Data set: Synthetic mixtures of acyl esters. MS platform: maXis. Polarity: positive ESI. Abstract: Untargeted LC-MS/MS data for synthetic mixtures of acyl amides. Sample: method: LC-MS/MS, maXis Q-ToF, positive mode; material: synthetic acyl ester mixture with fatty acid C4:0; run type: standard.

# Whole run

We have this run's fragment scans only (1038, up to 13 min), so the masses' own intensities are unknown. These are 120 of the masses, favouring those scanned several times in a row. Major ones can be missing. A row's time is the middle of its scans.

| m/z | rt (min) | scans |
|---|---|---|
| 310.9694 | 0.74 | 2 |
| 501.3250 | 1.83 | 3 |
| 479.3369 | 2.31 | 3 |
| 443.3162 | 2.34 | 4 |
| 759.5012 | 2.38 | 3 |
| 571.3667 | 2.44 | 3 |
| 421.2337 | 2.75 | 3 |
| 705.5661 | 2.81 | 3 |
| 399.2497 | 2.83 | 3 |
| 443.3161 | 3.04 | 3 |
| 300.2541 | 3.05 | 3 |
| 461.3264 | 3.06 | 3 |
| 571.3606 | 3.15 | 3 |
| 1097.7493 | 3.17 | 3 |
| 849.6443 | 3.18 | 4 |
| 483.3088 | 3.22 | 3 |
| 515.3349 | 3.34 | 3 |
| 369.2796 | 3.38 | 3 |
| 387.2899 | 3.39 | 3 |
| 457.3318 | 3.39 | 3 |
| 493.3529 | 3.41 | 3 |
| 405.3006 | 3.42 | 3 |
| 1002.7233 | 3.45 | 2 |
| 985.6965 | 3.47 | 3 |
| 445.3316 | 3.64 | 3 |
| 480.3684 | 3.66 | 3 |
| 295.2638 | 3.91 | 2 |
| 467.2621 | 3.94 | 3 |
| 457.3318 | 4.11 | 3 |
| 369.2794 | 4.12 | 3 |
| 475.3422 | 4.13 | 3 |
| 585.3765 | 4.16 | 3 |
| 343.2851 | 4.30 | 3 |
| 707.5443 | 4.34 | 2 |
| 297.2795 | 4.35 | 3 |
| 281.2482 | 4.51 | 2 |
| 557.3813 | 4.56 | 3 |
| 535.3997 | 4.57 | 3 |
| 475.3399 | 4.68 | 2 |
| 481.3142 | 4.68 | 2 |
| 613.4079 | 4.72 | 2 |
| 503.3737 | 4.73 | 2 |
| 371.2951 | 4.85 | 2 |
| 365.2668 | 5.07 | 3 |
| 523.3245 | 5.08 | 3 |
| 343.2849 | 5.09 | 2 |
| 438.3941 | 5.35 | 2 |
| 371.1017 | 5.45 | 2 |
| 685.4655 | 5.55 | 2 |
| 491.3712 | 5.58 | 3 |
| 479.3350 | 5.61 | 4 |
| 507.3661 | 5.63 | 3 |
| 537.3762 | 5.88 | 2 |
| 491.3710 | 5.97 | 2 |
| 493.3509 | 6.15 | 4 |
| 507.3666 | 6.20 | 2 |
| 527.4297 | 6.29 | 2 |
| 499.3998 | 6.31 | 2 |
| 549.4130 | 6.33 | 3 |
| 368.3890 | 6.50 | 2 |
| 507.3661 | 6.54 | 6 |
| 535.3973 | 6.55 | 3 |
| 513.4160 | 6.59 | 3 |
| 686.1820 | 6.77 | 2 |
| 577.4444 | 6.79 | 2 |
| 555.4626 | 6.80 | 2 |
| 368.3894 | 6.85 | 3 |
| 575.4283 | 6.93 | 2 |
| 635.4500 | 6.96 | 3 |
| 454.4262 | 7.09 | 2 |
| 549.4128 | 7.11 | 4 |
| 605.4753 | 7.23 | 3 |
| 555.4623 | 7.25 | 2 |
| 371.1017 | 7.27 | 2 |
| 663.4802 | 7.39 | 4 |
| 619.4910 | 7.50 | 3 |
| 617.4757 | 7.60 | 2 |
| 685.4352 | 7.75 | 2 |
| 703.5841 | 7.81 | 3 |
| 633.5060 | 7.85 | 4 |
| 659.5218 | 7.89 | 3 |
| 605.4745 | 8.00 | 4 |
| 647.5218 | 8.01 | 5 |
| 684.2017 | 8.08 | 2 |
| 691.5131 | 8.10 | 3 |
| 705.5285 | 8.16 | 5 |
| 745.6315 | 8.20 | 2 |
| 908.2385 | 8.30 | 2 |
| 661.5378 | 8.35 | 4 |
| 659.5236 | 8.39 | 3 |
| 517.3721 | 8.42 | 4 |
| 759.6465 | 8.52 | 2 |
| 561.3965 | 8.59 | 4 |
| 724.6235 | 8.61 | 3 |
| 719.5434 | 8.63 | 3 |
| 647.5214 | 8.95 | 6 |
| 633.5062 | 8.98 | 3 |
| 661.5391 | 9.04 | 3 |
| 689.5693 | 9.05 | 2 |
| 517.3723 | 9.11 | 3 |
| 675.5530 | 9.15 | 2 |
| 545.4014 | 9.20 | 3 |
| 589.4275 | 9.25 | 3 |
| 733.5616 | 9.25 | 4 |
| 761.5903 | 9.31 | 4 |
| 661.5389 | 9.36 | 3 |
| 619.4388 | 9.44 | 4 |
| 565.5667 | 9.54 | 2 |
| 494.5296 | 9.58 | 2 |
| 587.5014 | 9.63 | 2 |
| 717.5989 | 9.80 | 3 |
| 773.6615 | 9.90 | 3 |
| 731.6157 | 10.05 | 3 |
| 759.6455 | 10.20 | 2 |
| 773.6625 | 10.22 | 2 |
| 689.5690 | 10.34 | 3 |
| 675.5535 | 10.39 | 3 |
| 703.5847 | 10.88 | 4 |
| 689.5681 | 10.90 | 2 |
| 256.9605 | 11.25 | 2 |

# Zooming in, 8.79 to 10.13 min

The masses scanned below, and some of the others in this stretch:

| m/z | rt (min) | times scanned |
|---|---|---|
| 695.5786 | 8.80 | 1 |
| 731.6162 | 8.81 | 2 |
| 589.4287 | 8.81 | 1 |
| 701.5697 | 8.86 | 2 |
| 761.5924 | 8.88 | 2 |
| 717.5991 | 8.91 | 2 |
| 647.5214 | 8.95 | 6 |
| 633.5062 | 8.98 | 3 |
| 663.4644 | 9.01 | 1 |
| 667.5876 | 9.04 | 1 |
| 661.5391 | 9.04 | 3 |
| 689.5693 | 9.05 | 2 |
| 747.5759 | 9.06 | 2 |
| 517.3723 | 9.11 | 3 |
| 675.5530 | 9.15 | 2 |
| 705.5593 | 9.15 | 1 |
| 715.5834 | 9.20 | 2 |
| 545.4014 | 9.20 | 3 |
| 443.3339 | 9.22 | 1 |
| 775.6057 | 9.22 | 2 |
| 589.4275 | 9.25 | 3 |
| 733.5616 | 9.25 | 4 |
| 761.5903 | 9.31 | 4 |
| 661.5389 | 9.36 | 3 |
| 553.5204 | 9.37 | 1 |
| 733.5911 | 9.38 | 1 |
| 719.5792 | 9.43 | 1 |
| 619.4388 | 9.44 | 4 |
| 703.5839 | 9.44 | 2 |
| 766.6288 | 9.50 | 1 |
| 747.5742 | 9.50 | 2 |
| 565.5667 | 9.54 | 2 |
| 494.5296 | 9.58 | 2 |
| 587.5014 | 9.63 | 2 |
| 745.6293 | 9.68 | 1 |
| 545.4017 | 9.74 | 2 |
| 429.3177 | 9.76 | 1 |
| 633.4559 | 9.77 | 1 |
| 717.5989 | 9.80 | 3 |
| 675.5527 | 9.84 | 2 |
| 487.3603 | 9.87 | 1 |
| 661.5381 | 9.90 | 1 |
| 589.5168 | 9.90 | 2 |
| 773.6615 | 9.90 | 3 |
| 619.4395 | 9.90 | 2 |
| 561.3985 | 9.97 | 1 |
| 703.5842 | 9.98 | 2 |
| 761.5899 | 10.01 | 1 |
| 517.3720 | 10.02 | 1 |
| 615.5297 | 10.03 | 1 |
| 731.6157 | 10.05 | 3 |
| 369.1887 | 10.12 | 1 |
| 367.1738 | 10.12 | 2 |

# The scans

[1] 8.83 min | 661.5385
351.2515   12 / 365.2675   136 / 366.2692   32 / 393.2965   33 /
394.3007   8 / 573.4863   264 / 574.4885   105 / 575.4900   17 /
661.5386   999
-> Best ion formula, uncertain: C39H74NaO6+.
Assigned peaks:
  365.2675: C22H37O4+
  393.2965: C22H42NaO4+
  661.5386: C39H74NaO6+ (precursor)

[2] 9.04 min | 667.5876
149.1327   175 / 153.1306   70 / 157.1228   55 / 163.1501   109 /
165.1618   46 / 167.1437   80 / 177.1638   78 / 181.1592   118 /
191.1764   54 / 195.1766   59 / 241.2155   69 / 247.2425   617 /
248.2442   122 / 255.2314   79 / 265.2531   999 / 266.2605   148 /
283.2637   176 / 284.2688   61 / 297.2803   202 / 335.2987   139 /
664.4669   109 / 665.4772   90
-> Ion C41H79O6+, likely [M+H]+ of C41H78O6; structure open. Estimated probability 0.79.
Assigned peaks:
  149.1327: C11H17+
  157.1228: C9H17O2+
  177.1638: C13H21+
  181.1592: C12H21O+
  241.2155: C15H29O2+
  247.2425: C18H31+
  255.2314: C16H31O2+
  265.2531: C18H33O+
  283.2637: C18H35O2+

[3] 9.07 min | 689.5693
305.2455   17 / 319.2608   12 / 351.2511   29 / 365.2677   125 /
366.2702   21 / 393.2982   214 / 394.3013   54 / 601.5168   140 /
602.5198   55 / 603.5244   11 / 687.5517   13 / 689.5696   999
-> Comes out with scan 2, and the two masses fit one molecule, C41H78O6, as [M+H]+ there and [M+Na]+ here. That would make the ion C41H78NaO6+.
Assigned peaks:
  319.2608: C19H36NaO2+
  365.2677: C22H37O4+
  689.5696: C41H78NaO6+ (precursor)

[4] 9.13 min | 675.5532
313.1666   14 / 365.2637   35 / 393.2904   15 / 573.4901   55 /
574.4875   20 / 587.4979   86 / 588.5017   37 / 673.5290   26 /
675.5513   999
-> Best ion formula, uncertain: C40H76NaO6+. This scan alone may not settle the call.

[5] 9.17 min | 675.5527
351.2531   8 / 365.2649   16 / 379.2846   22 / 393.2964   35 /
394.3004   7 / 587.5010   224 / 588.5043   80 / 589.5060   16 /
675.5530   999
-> Best ion formula, uncertain: C40H76NaO6+.
Assigned peaks:
  365.2649: C20H38NaO4+
  379.2846: C23H39O4+
  393.2964: C22H42NaO4+
  675.5530: C40H76NaO6+ (precursor)

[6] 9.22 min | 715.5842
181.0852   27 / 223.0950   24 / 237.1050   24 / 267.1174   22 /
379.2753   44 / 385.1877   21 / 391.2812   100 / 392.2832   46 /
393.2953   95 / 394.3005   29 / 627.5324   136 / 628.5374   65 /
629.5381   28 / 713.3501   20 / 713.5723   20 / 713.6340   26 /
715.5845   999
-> Best ion formula, uncertain: C45H79O6+. This scan alone may not settle the call.

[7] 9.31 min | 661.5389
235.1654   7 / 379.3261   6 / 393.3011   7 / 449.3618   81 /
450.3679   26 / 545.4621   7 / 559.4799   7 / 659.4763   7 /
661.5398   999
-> Ion C39H74NaO6+, likely [M+Na]+ of C39H74O6; structure open. Estimated probability 0.84. Class: Glycerolipids. This scan alone may not settle the call.
Assigned peaks:
  235.1654: C13H24NaO2+
  393.3011: C24H41O4+
  449.3618: C28H49O4+
  661.5398: C39H74NaO6+ (precursor)

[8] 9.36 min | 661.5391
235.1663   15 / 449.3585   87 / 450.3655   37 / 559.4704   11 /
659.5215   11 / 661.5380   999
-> Best ion formula, uncertain: C39H74NaO6+.
Assigned peaks:
  235.1663: C13H24NaO2+
  449.3585: C26H50NaO4+
  661.5380: C39H74NaO6+ (precursor)

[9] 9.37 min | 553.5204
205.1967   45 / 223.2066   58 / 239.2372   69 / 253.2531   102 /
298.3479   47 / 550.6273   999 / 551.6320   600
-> Likely inorganic or metal-containing ion. Estimated probability 0.80.

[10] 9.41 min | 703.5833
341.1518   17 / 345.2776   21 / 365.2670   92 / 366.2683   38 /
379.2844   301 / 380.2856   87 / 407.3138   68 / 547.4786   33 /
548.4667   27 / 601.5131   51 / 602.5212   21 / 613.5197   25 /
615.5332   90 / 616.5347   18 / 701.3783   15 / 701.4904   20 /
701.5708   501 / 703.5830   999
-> Best ion formula, uncertain: C42H80NaO6+. This scan alone may not settle the call. Estimated probability 0.65.
Assigned peaks:
  345.2776: C23H37O2+
  379.2844: C23H39O4+
  601.5131: C37H70NaO4+
  703.5830: C42H80NaO6+ (precursor)

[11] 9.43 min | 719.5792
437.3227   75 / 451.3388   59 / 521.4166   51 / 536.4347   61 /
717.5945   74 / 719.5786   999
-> Best ion formula, uncertain: C42H80NaO7+. Estimated probability 0.77.
Assigned peaks:
  437.3227: C24H46NaO5+
  719.5786: C42H80NaO7+ (precursor)

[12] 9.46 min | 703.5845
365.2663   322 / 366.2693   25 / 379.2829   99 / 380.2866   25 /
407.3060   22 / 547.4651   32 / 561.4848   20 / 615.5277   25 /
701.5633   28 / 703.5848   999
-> Best ion formula, uncertain: C42H80NaO6+.

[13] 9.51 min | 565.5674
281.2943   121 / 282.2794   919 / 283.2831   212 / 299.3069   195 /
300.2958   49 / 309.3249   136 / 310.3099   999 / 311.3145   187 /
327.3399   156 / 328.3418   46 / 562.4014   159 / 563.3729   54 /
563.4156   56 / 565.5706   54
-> Best ion formula, uncertain: C36H73N2O2+. This spectrum alone may not be enough to confirm it. Estimated probability 0.83.
Candidates for C36H72N2O2 [M+H]+, with the chance of each:
  N-[2-(hexadecanoylamino)ethyl]octadecanamide, CCCCCCCCCCCCCCCCCC(=O)NCCNC(=O)CCCCCCCCCCCCCCC, p=11%
  CCCCCCCCCCCCCCCC(=O)NCCN(CC)C(=O)CCCCCCCCCCCCCCC (in silico), p=5%
  something else, p=84%
Assigned peaks:
  281.2943: C18H37N2+
  282.2794: C18H36NO+
  309.3249: C20H41N2+
  310.3099: C20H40NO+
  565.5706: C36H73N2O2+ (precursor)

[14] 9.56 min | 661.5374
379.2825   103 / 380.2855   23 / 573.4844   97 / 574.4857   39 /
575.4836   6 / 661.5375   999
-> Ion C39H74NaO6+, likely [M+Na]+ of C39H74O6; structure open. Estimated probability 0.72.

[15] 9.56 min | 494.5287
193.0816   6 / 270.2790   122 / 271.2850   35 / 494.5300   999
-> The ion is C33H68NO+. Estimated probability 0.92.
Assigned peaks:
  270.2790: C17H36NO+
  494.5300: C33H68NO+ (precursor)

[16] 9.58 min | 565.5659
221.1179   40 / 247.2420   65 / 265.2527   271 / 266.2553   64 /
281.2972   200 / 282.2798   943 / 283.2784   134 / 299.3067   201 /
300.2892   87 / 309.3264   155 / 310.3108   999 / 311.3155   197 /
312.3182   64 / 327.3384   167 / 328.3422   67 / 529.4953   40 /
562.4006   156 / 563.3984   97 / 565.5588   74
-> Best ion formula, uncertain: C36H73N2O2+. This spectrum alone may not be enough to confirm it. Estimated probability 0.80.
Candidates for C36H72N2O2 [M+H]+, with the chance of each:
  N-[2-(hexadecanoylamino)ethyl]octadecanamide, CCCCCCCCCCCCCCCCCC(=O)NCCNC(=O)CCCCCCCCCCCCCCC, p=11%
  CCCCCCCCCCCCCCCC(=O)NCCN(CC)C(=O)CCCCCCCCCCCCCCC (in silico), p=5%
  something else, p=84%
Assigned peaks:
  247.2420: C18H31+
  265.2527: C18H33O+
  282.2798: C18H36NO+
  300.2892: C18H38NO2+
  309.3264: C20H41N2+
  310.3108: C20H40NO+

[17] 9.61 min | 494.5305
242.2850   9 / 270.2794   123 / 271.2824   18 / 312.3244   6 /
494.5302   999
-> Ion C33H68NO+, likely [M+H]+ of C33H67NO; structure open. Estimated probability 0.95.
Candidates for C33H67NO [M+H]+, with the chance of each:
  CCCCCCCCCCCCCCCCNC(=O)CCCCCCCCCCCCCCCC (in silico), p=18%
  something else, p=82%
Assigned peaks:
  270.2794: C17H36NO+
  312.3244: C20H42NO+
  494.5302: C33H68NO+ (precursor)

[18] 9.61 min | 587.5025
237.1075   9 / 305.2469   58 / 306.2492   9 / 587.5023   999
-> Best ion formula, uncertain: C36H68NaO4+. This scan alone may not settle the call. Estimated probability 0.78.
Assigned peaks:
  305.2469: C20H33O2+
  587.5023: C36H68NaO4+ (precursor)

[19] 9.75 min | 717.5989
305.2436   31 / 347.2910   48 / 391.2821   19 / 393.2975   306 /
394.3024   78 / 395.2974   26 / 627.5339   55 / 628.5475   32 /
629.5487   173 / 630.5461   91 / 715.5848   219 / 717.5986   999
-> Best ion formula, uncertain: C43H82NaO6+. This scan alone may not settle the call. Estimated probability 0.60.
Assigned peaks:
  305.2436: C18H34NaO2+
  347.2910: C21H40NaO2+
  717.5986: C43H82NaO6+ (precursor)

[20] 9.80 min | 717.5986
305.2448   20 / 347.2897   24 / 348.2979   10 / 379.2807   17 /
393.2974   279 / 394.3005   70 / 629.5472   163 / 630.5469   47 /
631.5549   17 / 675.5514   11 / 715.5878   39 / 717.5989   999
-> Ion C43H82NaO6+, likely [M+Na]+ of C43H82O6; structure open. This scan alone may not settle the call. Estimated probability 0.76.
Assigned peaks:
  305.2448: C18H34NaO2+
  347.2897: C21H40NaO2+
  379.2807: C21H40NaO4+
  717.5989: C43H82NaO6+ (precursor)

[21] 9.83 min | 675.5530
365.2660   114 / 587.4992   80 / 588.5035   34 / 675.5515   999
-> Best ion formula, uncertain: C40H76NaO6+. Estimated probability 0.89.
Assigned peaks:
  365.2660: C20H38NaO4+
  587.4992: C36H68NaO4+ (loss of C4H8O2)
  675.5515: C40H76NaO6+ (precursor)

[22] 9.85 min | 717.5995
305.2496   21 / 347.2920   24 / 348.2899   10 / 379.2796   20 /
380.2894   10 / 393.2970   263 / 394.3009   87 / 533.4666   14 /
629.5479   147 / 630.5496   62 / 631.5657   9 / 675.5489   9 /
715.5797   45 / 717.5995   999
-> Ion C43H82NaO6+, likely [M+Na]+ of C43H82O6; structure open. Estimated probability 0.86. Class: Glycerolipids. This scan alone may not settle the call.
Assigned peaks:
  347.2920: C21H40NaO2+
  379.2796: C21H40NaO4+
  393.2970: C22H42NaO4+
  717.5995: C43H82NaO6+ (precursor)

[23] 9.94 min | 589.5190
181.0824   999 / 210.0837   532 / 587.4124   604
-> Best ion formula, uncertain: C38H69O4+. This scan alone may not settle the call.

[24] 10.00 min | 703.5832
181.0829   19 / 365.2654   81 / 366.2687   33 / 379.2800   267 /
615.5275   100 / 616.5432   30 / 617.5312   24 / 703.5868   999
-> Best ion formula, uncertain: C42H80NaO6+. This scan alone may not settle the call. Estimated probability 0.73.
Candidates for C42H80O6 [M+Na]+, with the chance of each:
  2,2-bis(dodecanoyloxymethyl)butyl dodecanoate, CCCCCCCCCCCC(=O)OCC(CC)(COC(=O)CCCCCCCCCCC)COC(=O)CCCCCCCCCCC, p=12%
  something else, p=88%
Assigned peaks:
  181.0829: C8H14NaO3+
  365.2654: C20H38NaO4+
  379.2800: C21H40NaO4+
  616.5432: C40H72O4+•
  703.5868: C42H80NaO6+ (precursor)

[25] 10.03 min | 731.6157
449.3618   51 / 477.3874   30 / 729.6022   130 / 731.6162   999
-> Best ion formula, uncertain: C44H84NaO6+. This scan alone may not settle the call.

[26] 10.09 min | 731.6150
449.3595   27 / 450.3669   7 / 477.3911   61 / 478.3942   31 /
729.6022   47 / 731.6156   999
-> Best ion formula, uncertain: C44H84NaO6+. Estimated probability 0.77.
Assigned peaks:
  449.3595: C26H50NaO4+
  731.6156: C44H84NaO6+ (precursor)

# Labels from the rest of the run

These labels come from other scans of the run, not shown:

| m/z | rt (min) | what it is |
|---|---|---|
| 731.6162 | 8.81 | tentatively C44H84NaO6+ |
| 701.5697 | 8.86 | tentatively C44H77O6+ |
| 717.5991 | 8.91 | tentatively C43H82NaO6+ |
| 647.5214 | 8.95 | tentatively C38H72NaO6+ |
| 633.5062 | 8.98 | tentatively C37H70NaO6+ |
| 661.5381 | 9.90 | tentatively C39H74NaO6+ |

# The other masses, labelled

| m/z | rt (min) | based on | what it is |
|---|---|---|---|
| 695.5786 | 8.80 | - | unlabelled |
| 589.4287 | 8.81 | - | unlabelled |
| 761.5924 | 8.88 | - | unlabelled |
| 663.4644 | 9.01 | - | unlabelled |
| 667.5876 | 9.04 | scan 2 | probably C41H78O6 [M+H]+ |
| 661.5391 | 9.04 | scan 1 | tentatively C39H74NaO6+ |
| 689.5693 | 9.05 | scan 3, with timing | probably [M+Na]+ of the molecule that gives 667.5876 (C41H78O6) |
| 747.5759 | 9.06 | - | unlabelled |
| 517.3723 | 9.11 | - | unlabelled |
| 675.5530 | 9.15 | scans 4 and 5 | tentatively C40H76NaO6+ |
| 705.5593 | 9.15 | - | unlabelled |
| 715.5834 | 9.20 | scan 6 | tentatively C45H79O6+ |
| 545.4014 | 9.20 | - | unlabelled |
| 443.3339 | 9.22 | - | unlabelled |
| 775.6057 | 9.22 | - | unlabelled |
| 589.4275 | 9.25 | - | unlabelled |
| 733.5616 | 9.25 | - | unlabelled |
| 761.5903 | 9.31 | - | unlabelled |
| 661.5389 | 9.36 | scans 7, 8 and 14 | probably C39H74O6 [M+Na]+ |
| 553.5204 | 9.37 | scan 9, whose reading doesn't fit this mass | unlabelled |
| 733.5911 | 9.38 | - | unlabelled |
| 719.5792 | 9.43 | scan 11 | tentatively C42H80NaO7+ |
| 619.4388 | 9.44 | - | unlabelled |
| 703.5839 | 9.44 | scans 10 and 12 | tentatively C42H80NaO6+ |
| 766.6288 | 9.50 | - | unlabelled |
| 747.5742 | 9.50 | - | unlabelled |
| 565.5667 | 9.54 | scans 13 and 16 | tentatively C36H73N2O2+ |
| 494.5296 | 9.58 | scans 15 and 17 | probably C33H67NO [M+H]+ |
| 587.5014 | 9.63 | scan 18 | tentatively C36H68NaO4+ |
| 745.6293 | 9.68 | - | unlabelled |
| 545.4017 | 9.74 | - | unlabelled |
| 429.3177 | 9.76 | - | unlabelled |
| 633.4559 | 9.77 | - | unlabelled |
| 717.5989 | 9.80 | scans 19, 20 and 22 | probably C43H82O6 [M+Na]+ |
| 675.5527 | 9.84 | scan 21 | tentatively C40H76NaO6+ |
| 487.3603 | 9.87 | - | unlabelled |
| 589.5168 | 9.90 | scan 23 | tentatively C38H69O4+ |
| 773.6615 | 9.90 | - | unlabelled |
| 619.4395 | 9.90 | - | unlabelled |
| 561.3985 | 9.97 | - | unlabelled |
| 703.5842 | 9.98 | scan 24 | tentatively C42H80NaO6+ |
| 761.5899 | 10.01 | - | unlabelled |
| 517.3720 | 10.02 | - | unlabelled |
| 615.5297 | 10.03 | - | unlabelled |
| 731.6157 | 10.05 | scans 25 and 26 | tentatively C44H84NaO6+ |
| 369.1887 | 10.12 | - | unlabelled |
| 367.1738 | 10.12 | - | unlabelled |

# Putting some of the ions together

- At 9.04 min, 2 masses probably come from one molecule, C41H78O6: 667.5876 [M+H]+ and 689.5693 [M+Na]+.